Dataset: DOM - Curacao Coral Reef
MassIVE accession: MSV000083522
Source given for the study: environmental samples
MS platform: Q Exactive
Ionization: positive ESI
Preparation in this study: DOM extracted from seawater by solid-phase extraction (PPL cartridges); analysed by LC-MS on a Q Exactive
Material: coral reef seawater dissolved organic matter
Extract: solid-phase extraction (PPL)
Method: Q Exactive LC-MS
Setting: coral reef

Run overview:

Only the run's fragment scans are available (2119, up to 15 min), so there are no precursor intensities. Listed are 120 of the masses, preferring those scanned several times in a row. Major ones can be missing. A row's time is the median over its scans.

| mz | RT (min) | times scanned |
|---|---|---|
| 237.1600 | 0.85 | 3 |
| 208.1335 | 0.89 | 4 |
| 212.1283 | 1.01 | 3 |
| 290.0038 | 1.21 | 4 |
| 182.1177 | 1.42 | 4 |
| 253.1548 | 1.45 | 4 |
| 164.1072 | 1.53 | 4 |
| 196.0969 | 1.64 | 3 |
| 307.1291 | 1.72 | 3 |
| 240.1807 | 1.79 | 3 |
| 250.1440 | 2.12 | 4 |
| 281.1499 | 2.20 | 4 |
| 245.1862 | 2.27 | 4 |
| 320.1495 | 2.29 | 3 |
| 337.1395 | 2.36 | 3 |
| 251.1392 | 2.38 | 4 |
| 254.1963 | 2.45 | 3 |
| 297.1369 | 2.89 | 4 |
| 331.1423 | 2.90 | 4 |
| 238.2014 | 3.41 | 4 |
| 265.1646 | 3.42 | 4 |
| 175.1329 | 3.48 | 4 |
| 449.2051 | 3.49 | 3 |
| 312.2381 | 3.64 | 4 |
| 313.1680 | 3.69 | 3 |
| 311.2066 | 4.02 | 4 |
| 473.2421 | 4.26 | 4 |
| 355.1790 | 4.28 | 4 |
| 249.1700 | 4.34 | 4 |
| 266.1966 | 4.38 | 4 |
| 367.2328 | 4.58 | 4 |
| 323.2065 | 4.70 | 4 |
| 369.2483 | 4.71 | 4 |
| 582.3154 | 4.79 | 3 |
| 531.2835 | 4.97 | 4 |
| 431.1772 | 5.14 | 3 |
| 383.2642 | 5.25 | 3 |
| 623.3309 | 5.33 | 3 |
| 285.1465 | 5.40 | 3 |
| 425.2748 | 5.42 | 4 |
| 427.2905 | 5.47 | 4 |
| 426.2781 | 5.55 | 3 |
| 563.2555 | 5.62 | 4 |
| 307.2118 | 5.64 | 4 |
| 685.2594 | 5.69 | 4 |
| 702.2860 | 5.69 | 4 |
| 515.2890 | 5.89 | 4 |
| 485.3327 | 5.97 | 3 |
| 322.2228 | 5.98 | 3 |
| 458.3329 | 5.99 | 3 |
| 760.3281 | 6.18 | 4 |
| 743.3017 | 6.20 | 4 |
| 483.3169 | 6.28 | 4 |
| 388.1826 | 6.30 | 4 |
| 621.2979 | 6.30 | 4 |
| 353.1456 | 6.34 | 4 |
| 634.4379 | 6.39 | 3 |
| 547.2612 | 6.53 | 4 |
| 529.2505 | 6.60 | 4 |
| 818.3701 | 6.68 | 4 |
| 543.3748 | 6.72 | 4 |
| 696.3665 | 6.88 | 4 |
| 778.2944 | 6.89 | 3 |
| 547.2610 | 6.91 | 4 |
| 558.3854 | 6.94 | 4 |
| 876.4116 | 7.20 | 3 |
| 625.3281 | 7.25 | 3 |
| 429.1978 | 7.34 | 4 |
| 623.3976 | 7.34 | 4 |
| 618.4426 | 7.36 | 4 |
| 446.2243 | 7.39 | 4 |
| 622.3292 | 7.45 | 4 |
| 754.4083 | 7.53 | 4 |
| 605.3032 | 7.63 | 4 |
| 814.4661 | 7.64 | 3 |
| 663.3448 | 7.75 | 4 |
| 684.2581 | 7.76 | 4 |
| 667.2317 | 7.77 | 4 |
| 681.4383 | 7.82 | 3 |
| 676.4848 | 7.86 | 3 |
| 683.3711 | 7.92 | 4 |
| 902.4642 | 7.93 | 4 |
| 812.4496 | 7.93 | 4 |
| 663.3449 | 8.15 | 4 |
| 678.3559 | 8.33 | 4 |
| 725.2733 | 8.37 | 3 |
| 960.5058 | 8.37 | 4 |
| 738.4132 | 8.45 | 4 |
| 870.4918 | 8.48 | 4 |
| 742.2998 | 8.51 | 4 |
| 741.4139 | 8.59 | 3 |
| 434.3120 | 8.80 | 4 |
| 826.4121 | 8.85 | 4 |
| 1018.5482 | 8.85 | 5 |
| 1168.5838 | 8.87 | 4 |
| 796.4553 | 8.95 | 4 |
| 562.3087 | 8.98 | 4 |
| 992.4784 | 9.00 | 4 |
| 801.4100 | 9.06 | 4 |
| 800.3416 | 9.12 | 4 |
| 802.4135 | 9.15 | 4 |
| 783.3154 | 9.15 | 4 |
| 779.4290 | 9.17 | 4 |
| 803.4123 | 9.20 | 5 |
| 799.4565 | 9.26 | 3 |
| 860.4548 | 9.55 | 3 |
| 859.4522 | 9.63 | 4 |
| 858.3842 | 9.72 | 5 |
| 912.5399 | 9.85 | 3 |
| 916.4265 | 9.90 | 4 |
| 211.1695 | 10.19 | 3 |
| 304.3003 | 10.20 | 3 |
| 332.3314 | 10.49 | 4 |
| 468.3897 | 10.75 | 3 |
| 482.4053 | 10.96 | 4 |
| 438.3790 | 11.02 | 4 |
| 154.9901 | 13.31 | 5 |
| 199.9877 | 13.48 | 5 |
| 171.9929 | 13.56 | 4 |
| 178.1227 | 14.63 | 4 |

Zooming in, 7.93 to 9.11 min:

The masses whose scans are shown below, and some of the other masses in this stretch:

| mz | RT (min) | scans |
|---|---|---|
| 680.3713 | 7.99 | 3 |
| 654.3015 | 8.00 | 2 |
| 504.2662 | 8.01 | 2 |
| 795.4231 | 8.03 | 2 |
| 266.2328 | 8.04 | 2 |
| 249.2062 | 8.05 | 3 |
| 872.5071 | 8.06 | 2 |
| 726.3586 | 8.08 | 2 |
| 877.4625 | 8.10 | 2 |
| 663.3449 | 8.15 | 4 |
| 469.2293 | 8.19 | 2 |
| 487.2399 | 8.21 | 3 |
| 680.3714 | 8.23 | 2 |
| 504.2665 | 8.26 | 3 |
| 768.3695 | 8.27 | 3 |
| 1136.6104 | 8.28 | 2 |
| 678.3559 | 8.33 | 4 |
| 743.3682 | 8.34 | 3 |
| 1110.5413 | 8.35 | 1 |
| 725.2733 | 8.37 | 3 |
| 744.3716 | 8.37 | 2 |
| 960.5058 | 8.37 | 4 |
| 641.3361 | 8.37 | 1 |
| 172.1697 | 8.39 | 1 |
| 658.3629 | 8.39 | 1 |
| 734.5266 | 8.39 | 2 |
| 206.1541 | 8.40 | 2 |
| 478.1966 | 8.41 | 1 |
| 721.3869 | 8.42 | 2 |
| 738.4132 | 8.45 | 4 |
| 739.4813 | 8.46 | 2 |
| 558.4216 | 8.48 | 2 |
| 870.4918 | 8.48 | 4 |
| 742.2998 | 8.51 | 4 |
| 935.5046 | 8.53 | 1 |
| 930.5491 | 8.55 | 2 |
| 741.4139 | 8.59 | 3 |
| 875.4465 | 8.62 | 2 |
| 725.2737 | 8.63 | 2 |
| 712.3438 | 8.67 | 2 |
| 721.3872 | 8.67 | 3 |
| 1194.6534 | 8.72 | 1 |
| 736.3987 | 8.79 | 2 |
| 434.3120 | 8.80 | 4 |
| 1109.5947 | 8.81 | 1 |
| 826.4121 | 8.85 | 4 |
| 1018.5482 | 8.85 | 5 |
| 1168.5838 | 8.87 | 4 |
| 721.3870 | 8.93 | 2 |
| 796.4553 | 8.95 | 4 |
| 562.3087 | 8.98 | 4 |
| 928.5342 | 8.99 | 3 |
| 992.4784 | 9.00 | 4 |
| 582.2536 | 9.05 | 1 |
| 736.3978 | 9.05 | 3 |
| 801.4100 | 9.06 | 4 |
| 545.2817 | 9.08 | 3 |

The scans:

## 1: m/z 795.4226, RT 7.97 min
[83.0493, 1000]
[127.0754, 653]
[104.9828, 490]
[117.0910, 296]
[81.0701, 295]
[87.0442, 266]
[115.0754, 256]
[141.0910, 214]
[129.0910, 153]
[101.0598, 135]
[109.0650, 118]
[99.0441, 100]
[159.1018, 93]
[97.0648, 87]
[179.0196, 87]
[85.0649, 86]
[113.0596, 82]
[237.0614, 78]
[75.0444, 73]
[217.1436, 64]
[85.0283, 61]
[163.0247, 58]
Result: By mass alone: 159.1018 C8H15O3+, 141.0910 C8H13O2+, 129.0910 C7H13O2+, 127.0754 C7H11O2+, 117.0910 C6H13O2+, 115.0754 C6H11O2+, 113.0596 C6H9O2+, 109.0650 C7H9O+, 101.0598 C5H9O2+, 99.0441 C5H7O2+, 97.0648 C6H9O+, 87.0442 C4H7O2+, 85.0649 C5H9O+, 85.0283 C4H5O2+, 83.0493 C5H7O+, 81.0701 C6H9+, 75.0444 C3H7O2+.

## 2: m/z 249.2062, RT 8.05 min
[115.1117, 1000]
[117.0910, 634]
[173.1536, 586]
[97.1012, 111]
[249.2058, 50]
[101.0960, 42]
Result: Composition C13H29O4+; not identified further. (p = 1.00). Class: Organooxygen compounds.
Annotated peaks:
  249.2058 = C13H29O4+ precursor
  173.1536 = C10H21O2+
  117.0910 = C6H13O2+
  115.1117 = C7H15O+
  101.0960 = C6H13O+
  97.1012 = C7H13+

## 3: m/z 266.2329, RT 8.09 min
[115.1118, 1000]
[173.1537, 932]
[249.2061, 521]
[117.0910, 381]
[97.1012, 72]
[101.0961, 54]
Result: Likely Tri(propylene glycol) butyl ether, CCCCOCC(C)OCC(C)OCC(C)O (C13H28O4, [M+NH4]+). (p = 0.71).
Annotated peaks:
  249.2061 = C13H29O4+
  173.1537 = C10H21O2+ from *C(C)COC(C)COCCCC
  117.0910 = C6H13O2+ from *CC(C)OCC(C)O
  115.1118 = C7H15O+ from *C(C)COCCCC
  101.0961 = C6H13O+
  97.1012 = C7H13+
Candidates for C13H28O4 [M+NH4]+, with the chance of each:
  Tri(propylene glycol) butyl ether, CCCCOCC(C)OCC(C)OCC(C)O, p=71%
  3-[3-(3-butoxypropoxy)propoxy]propan-1-ol, CCCCOCCCOCCCOCCCO, p=8%
  not listed, p=21%

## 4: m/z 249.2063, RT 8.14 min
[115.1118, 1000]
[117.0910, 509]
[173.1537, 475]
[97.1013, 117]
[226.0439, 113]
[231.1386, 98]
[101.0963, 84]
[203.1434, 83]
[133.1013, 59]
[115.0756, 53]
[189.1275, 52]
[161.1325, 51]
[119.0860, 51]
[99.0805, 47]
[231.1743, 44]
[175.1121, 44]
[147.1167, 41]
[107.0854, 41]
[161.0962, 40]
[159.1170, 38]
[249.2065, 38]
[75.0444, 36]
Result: Elutes with scan 3, and the two masses fit one molecule, C13H28O4, as [M+NH4]+ there and [M+H]+ here. That would make the ion C13H29O4+.
Annotated peaks:
  249.2065 = C13H29O4+ precursor
  173.1537 = C10H21O2+
  161.1325 = C12H17+
  147.1167 = C11H15+
  133.1013 = C10H13+
  119.0860 = C9H11+
  117.0910 = C6H13O2+
  115.1118 = C7H15O+
  115.0756 = C6H11O2+
  107.0854 = C8H11+
  101.0963 = C6H13O+
  99.0805 = C6H11O+
  97.1013 = C7H13+

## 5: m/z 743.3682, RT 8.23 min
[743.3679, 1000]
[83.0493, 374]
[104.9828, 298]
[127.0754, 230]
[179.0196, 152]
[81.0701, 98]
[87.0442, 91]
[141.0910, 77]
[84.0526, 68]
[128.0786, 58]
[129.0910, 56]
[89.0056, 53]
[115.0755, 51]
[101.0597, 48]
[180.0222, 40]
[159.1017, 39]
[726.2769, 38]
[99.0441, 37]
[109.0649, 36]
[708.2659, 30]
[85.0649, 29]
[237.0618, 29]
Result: Tentative formulas, best first: C42H55N4O4S2+, score 0.11. By mass alone: 159.1017 C8H15O3+, 141.0910 C8H13O2+, 129.0910 C7H13O2+, 127.0754 C7H11O2+, 115.0755 C6H11O2+, 109.0649 C7H9O+, 101.0597 C5H9O2+, 99.0441 C5H7O2+, 87.0442 C4H7O2+, 85.0649 C5H9O+, 83.0493 C5H7O+, 81.0701 C6H9+.

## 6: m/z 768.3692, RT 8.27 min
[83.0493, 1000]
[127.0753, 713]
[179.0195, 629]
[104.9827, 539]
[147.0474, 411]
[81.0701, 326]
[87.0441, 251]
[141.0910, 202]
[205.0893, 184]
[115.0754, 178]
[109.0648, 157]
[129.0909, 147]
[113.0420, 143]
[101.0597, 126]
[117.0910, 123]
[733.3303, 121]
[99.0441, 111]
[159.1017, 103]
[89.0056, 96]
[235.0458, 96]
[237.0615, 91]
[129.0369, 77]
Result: Mass differences fit H2O + NH3 to 733.3303. By mass alone: 159.1017 C8H15O3+, 141.0910 C8H13O2+, 129.0909 C7H13O2+, 127.0753 C7H11O2+, 117.0910 C6H13O2+, 115.0754 C6H11O2+, 109.0648 C7H9O+, 101.0597 C5H9O2+, 99.0441 C5H7O2+, 87.0441 C4H7O2+, 83.0493 C5H7O+, 81.0701 C6H9+.

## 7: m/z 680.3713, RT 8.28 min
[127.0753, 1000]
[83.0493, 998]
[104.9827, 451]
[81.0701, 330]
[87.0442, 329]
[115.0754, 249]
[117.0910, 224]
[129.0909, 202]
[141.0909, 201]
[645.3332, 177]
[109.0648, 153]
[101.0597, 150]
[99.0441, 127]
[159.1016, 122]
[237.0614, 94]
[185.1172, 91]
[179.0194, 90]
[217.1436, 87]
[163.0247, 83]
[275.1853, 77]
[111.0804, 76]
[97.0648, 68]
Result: Mass differences fit H2O + NH3 to 645.3332. By mass alone: 159.1016 C8H15O3+, 141.0909 C8H13O2+, 129.0909 C7H13O2+, 127.0753 C7H11O2+, 117.0910 C6H13O2+, 115.0754 C6H11O2+, 111.0804 C7H11O+, 109.0648 C7H9O+, 101.0597 C5H9O2+, 99.0441 C5H7O2+, 97.0648 C6H9O+, 87.0442 C4H7O2+, 83.0493 C5H7O+, 81.0701 C6H9+.

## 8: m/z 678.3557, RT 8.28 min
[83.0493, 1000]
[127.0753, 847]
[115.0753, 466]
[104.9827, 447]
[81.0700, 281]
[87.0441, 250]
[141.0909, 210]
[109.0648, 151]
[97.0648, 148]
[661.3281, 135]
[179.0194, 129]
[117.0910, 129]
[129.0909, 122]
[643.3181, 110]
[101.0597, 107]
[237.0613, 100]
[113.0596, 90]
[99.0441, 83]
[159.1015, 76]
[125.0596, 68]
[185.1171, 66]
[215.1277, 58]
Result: Mass differences fit NH3 to 661.3281, H2O + NH3 to 643.3181. By mass alone: 159.1015 C8H15O3+, 141.0909 C8H13O2+, 129.0909 C7H13O2+, 127.0753 C7H11O2+, 125.0596 C7H9O2+, 117.0910 C6H13O2+, 115.0753 C6H11O2+, 113.0596 C6H9O2+, 109.0648 C7H9O+, 101.0597 C5H9O2+, 99.0441 C5H7O2+, 97.0648 C6H9O+, 87.0441 C4H7O2+, 83.0493 C5H7O+, 81.0700 C6H9+.

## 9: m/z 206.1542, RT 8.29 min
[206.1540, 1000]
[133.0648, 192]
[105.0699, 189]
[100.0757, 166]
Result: C13H20NO+; most likely C13H19NO as [M+H]+. No structure assigned. (p = 0.95). Class: Benzene and substituted derivatives.
Annotated peaks:
  206.1540 = C13H20NO+ precursor
  133.0648 = C9H9O+
  105.0699 = C8H9+
  100.0757 = C5H10NO+

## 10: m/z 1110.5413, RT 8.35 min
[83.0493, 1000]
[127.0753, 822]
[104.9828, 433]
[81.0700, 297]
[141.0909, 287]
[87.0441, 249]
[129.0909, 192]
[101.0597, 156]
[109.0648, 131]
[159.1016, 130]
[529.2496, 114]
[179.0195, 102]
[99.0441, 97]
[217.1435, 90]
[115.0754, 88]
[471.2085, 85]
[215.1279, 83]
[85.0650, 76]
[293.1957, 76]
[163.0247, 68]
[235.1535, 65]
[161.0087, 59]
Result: By mass alone: 159.1016 C8H15O3+, 141.0909 C8H13O2+, 129.0909 C7H13O2+, 127.0753 C7H11O2+, 115.0754 C6H11O2+, 109.0648 C7H9O+, 101.0597 C5H9O2+, 99.0441 C5H7O2+, 87.0441 C4H7O2+, 85.0650 C5H9O+, 83.0493 C5H7O+, 81.0700 C6H9+.

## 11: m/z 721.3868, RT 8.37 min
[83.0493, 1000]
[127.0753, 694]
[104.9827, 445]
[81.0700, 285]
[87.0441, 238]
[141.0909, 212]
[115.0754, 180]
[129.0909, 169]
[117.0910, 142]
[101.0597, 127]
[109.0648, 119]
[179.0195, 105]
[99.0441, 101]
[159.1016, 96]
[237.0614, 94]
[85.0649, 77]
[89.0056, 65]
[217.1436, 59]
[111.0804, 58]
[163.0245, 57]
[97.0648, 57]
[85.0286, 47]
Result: Tentative formulas, best first: C32H65O13S2+, score 0.60. If right, neutral C32H64O13S2, [M+H]+. Under C32H65O13S2+: peaks explained: 217.1436 C11H21O4+, 159.1016 C8H15O3+, 141.0909 C8H13O2+, 129.0909 C7H13O2+, 127.0753 C7H11O2+, 117.0910 C6H13O2+, 115.0754 C6H11O2+, 111.0804 C7H11O+, 109.0648 C7H9O+, 101.0597 C5H9O2+, 99.0441 C5H7O2+, 97.0648 C6H9O+, 89.0056 C3H5OS+, 87.0441 C4H7O2+, 85.0649 C5H9O+, 85.0286 C4H5O2+, 83.0493 C5H7O+, 81.0700 C6H9+.

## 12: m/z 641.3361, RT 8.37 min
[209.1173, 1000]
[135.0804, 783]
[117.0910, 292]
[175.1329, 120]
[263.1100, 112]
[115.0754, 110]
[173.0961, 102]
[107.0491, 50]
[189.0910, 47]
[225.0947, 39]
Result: Tentative composition C33H53O10S+. (p = 0.58).
Annotated peaks:
  263.1100 = C15H19O2S+
  209.1173 = C12H17O3+
  189.0910 = C12H13O2+
  175.1329 = C9H19O3+
  173.0961 = C12H13O+
  135.0804 = C9H11O+
  117.0910 = C6H13O2+
  115.0754 = C6H11O2+
  107.0491 = C7H7O+

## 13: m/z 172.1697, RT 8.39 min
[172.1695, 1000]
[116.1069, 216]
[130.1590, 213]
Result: C10H22NO+; most likely C10H21NO as [M+H]+. No structure assigned. (p = 0.99). Class: Carboxylic acids and derivatives.
Annotated peaks:
  172.1695 = C10H22NO+ precursor
  130.1590 = C8H20N+
  116.1069 = C6H14NO+
Candidates for C10H21NO [M+H]+, with the chance of each:
  N,N-Dibutylacetamide, CCCCN(CCCC)C(C)=O, p=39%
  not listed, p=61%

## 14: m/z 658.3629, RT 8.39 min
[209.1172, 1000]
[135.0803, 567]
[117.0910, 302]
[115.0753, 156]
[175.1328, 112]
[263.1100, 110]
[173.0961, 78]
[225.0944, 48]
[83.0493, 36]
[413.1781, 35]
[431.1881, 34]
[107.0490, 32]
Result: Tentative formulas, best first: C33H56NO10S+, score 0.08. By mass alone: 135.0803 C9H11O+, 117.0910 C6H13O2+, 115.0753 C6H11O2+.

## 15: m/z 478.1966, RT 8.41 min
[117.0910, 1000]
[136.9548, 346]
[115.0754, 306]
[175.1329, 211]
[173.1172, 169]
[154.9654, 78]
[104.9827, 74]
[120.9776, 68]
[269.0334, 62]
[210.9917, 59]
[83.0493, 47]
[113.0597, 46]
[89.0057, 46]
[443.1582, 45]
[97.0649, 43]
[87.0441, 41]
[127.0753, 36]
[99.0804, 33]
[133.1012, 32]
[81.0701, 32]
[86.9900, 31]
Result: By mass alone: 173.1172 C9H17O3+, 117.0910 C6H13O2+, 115.0754 C6H11O2+.

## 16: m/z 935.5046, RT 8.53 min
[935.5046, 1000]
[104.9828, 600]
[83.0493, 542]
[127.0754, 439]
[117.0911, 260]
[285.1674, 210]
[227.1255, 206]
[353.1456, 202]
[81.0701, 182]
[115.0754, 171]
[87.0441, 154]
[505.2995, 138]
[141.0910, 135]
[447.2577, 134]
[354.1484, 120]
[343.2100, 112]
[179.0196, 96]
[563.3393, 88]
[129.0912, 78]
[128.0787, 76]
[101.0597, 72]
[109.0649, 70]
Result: By mass alone: 141.0910 C8H13O2+, 129.0912 C7H13O2+, 127.0754 C7H11O2+, 117.0911 C6H13O2+, 115.0754 C6H11O2+, 109.0649 C7H9O+, 101.0597 C5H9O2+, 87.0441 C4H7O2+, 83.0493 C5H7O+, 81.0701 C6H9+.

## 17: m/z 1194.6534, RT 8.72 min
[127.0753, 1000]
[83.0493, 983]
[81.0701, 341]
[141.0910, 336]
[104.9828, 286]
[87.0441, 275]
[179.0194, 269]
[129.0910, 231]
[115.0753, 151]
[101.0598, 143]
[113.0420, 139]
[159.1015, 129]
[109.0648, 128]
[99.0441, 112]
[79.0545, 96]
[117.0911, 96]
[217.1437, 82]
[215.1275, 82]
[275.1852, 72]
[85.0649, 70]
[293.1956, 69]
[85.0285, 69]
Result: By mass alone: 159.1015 C8H15O3+, 141.0910 C8H13O2+, 129.0910 C7H13O2+, 127.0753 C7H11O2+, 117.0911 C6H13O2+, 115.0753 C6H11O2+, 109.0648 C7H9O+, 101.0598 C5H9O2+, 99.0441 C5H7O2+, 87.0441 C4H7O2+, 85.0649 C5H9O+, 85.0285 C4H5O2+, 83.0493 C5H7O+, 81.0701 C6H9+, 79.0545 C6H7+.

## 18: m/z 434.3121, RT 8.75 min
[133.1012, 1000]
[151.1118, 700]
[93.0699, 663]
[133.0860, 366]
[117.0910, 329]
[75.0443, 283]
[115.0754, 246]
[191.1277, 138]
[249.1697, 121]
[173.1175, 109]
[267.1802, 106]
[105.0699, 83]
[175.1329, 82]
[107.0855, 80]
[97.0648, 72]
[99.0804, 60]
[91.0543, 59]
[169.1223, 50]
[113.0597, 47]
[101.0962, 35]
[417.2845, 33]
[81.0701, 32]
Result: C22H44NO7+; most likely C22H40O7 as [M+NH4]+. No structure assigned. (p = 0.99).
Annotated peaks:
  267.1802 = C12H27O6+
  249.1697 = C12H25O5+
  191.1277 = C9H19O4+
  175.1329 = C9H19O3+
  173.1175 = C9H17O3+
  169.1223 = C10H17O2+
  151.1118 = C10H15O+
  133.1012 = C10H13+
  133.0860 = C6H13O3+
  117.0910 = C6H13O2+
  115.0754 = C6H11O2+
  113.0597 = C6H9O2+
  107.0855 = C8H11+
  105.0699 = C8H9+
  99.0804 = C6H11O+
  97.0648 = C6H9O+
  93.0699 = C7H9+
  91.0543 = C7H7+
  75.0443 = C3H7O2+

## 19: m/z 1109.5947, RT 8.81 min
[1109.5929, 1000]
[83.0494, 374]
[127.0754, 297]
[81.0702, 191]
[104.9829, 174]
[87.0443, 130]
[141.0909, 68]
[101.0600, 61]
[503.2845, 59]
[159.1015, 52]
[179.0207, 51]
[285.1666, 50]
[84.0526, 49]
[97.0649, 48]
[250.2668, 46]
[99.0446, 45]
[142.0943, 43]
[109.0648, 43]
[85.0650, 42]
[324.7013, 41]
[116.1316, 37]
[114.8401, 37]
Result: By mass alone: 159.1015 C8H15O3+, 141.0909 C8H13O2+, 127.0754 C7H11O2+, 109.0648 C7H9O+, 101.0600 C5H9O2+, 99.0446 C5H7O2+, 97.0649 C6H9O+, 87.0443 C4H7O2+, 85.0650 C5H9O+, 83.0494 C5H7O+, 81.0702 C6H9+.

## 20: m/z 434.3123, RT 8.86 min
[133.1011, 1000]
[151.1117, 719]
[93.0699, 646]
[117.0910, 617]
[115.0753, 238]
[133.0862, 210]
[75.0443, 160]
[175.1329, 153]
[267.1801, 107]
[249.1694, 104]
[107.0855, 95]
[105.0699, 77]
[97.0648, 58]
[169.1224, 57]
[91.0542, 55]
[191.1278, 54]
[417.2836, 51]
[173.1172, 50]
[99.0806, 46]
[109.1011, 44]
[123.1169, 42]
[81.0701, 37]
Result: C22H44NO7+; most likely C22H40O7 as [M+NH4]+. No structure assigned. (p = 0.99).
Annotated peaks:
  417.2836 = C22H41O7+
  267.1801 = C12H27O6+
  249.1694 = C12H25O5+
  191.1278 = C9H19O4+
  175.1329 = C9H19O3+
  173.1172 = C9H17O3+
  169.1224 = C10H17O2+
  151.1117 = C10H15O+
  133.1011 = C10H13+
  133.0862 = C6H13O3+
  123.1169 = C9H15+
  117.0910 = C6H13O2+
  115.0753 = C6H11O2+
  109.1011 = C8H13+
  107.0855 = C8H11+
  105.0699 = C8H9+
  99.0806 = C6H11O+
  97.0648 = C6H9O+
  93.0699 = C7H9+
  91.0542 = C7H7+
  75.0443 = C3H7O2+

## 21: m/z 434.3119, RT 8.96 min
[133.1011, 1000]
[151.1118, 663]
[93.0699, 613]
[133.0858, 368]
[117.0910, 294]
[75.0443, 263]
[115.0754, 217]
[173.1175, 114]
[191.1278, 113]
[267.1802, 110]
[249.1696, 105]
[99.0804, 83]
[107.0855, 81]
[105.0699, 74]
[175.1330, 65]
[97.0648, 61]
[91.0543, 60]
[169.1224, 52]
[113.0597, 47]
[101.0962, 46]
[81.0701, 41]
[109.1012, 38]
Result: C22H44NO7+; most likely C22H40O7 as [M+NH4]+. No structure assigned. (p = 0.99).
Annotated peaks:
  267.1802 = C12H27O6+
  249.1696 = C12H25O5+
  191.1278 = C9H19O4+
  175.1330 = C9H19O3+
  173.1175 = C9H17O3+
  169.1224 = C10H17O2+
  151.1118 = C10H15O+
  133.1011 = C10H13+
  133.0858 = C6H13O3+
  117.0910 = C6H13O2+
  115.0754 = C6H11O2+
  113.0597 = C6H9O2+
  107.0855 = C8H11+
  105.0699 = C8H9+
  101.0962 = C6H13O+
  99.0804 = C6H11O+
  97.0648 = C6H9O+
  93.0699 = C7H9+
  91.0543 = C7H7+
  81.0701 = C6H9+
  75.0443 = C3H7O2+

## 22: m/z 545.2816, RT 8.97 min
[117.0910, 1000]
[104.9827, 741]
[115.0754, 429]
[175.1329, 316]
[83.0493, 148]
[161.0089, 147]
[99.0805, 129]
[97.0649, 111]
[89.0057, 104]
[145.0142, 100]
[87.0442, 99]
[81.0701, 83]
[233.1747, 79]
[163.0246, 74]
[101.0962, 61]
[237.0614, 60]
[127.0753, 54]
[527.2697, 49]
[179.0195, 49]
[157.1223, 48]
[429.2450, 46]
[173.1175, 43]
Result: Tentative formulas, best first: C24H49O9S2+, score 0.15. By mass alone: 127.0753 C7H11O2+, 117.0910 C6H13O2+, 115.0754 C6H11O2+, 101.0962 C6H13O+, 99.0805 C6H11O+, 97.0649 C6H9O+, 87.0442 C4H7O2+, 83.0493 C5H7O+, 81.0701 C6H9+.

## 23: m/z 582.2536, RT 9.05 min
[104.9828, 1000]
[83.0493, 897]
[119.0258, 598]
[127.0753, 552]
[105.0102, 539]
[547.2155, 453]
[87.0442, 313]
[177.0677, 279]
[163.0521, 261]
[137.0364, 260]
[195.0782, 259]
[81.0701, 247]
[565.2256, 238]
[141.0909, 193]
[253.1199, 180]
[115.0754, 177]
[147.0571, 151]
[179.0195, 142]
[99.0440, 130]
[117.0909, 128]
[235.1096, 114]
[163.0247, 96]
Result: Mass differences fit NH3 to 565.2256, H2O + NH3 to 547.2155. By mass alone: 141.0909 C8H13O2+, 127.0753 C7H11O2+, 117.0909 C6H13O2+, 115.0754 C6H11O2+, 99.0440 C5H7O2+, 87.0442 C4H7O2+, 83.0493 C5H7O+, 81.0701 C6H9+.

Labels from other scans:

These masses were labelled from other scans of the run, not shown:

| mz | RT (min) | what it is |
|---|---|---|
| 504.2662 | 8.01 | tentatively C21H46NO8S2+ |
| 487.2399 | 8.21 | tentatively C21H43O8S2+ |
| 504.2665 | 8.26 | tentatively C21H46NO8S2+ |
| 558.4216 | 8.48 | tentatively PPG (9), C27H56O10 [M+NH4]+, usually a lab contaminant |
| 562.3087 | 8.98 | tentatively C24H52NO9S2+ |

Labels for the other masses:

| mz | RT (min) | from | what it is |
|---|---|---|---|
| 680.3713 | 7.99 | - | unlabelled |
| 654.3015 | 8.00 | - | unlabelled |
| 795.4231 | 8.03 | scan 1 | unlabelled |
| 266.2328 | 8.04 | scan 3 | likely Tri(propylene glycol) butyl ether, C13H28O4 [M+NH4]+, usually a lab contaminant |
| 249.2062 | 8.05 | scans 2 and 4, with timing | probably [M+H]+ of the molecule that gives 266.2328 (likely Tri(propylene glycol) butyl ether), usually a lab contaminant |
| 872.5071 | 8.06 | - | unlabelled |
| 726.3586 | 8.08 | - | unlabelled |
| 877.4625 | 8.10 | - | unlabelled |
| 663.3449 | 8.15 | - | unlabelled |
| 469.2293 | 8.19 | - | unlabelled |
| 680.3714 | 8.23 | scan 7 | unlabelled |
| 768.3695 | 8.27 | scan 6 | unlabelled |
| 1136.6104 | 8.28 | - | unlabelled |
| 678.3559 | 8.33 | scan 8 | unlabelled |
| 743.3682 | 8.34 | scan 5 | unlabelled |
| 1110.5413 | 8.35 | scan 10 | unlabelled |
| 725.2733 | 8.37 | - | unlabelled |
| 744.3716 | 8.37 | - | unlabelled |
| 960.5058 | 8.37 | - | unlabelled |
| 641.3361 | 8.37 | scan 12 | tentatively C33H53O10S+ |
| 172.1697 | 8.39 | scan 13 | probably C10H21NO [M+H]+ |
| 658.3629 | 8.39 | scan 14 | unlabelled |
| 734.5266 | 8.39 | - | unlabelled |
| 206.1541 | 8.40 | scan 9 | probably C13H19NO [M+H]+ |
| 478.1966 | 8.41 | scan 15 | unlabelled |
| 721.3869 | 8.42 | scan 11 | unlabelled |
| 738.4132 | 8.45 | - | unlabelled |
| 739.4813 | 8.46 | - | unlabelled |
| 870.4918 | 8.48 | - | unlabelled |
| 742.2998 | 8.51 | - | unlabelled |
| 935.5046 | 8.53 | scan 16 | unlabelled |
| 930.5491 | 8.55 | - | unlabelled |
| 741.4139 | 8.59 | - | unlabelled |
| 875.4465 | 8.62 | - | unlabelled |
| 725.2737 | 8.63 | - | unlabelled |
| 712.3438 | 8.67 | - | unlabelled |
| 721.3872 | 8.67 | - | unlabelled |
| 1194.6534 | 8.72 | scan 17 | unlabelled |
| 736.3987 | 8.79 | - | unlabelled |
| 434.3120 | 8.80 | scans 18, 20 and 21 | probably C22H40O7 [M+NH4]+ |
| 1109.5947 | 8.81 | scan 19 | unlabelled |
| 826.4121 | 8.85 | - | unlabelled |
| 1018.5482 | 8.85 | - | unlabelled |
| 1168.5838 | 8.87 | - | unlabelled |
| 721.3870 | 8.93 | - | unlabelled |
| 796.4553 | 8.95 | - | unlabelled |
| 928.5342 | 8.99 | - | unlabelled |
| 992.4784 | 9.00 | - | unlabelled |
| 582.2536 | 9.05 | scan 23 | unlabelled |
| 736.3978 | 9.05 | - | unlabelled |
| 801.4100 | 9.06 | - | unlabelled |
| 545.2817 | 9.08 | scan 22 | unlabelled |

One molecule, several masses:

- At 8.04 min, 2 masses probably come from one molecule, likely Tri(propylene glycol) butyl ether (C13H28O4), usually a lab contaminant: 266.2328 [M+NH4]+ and 249.2062 [M+H]+.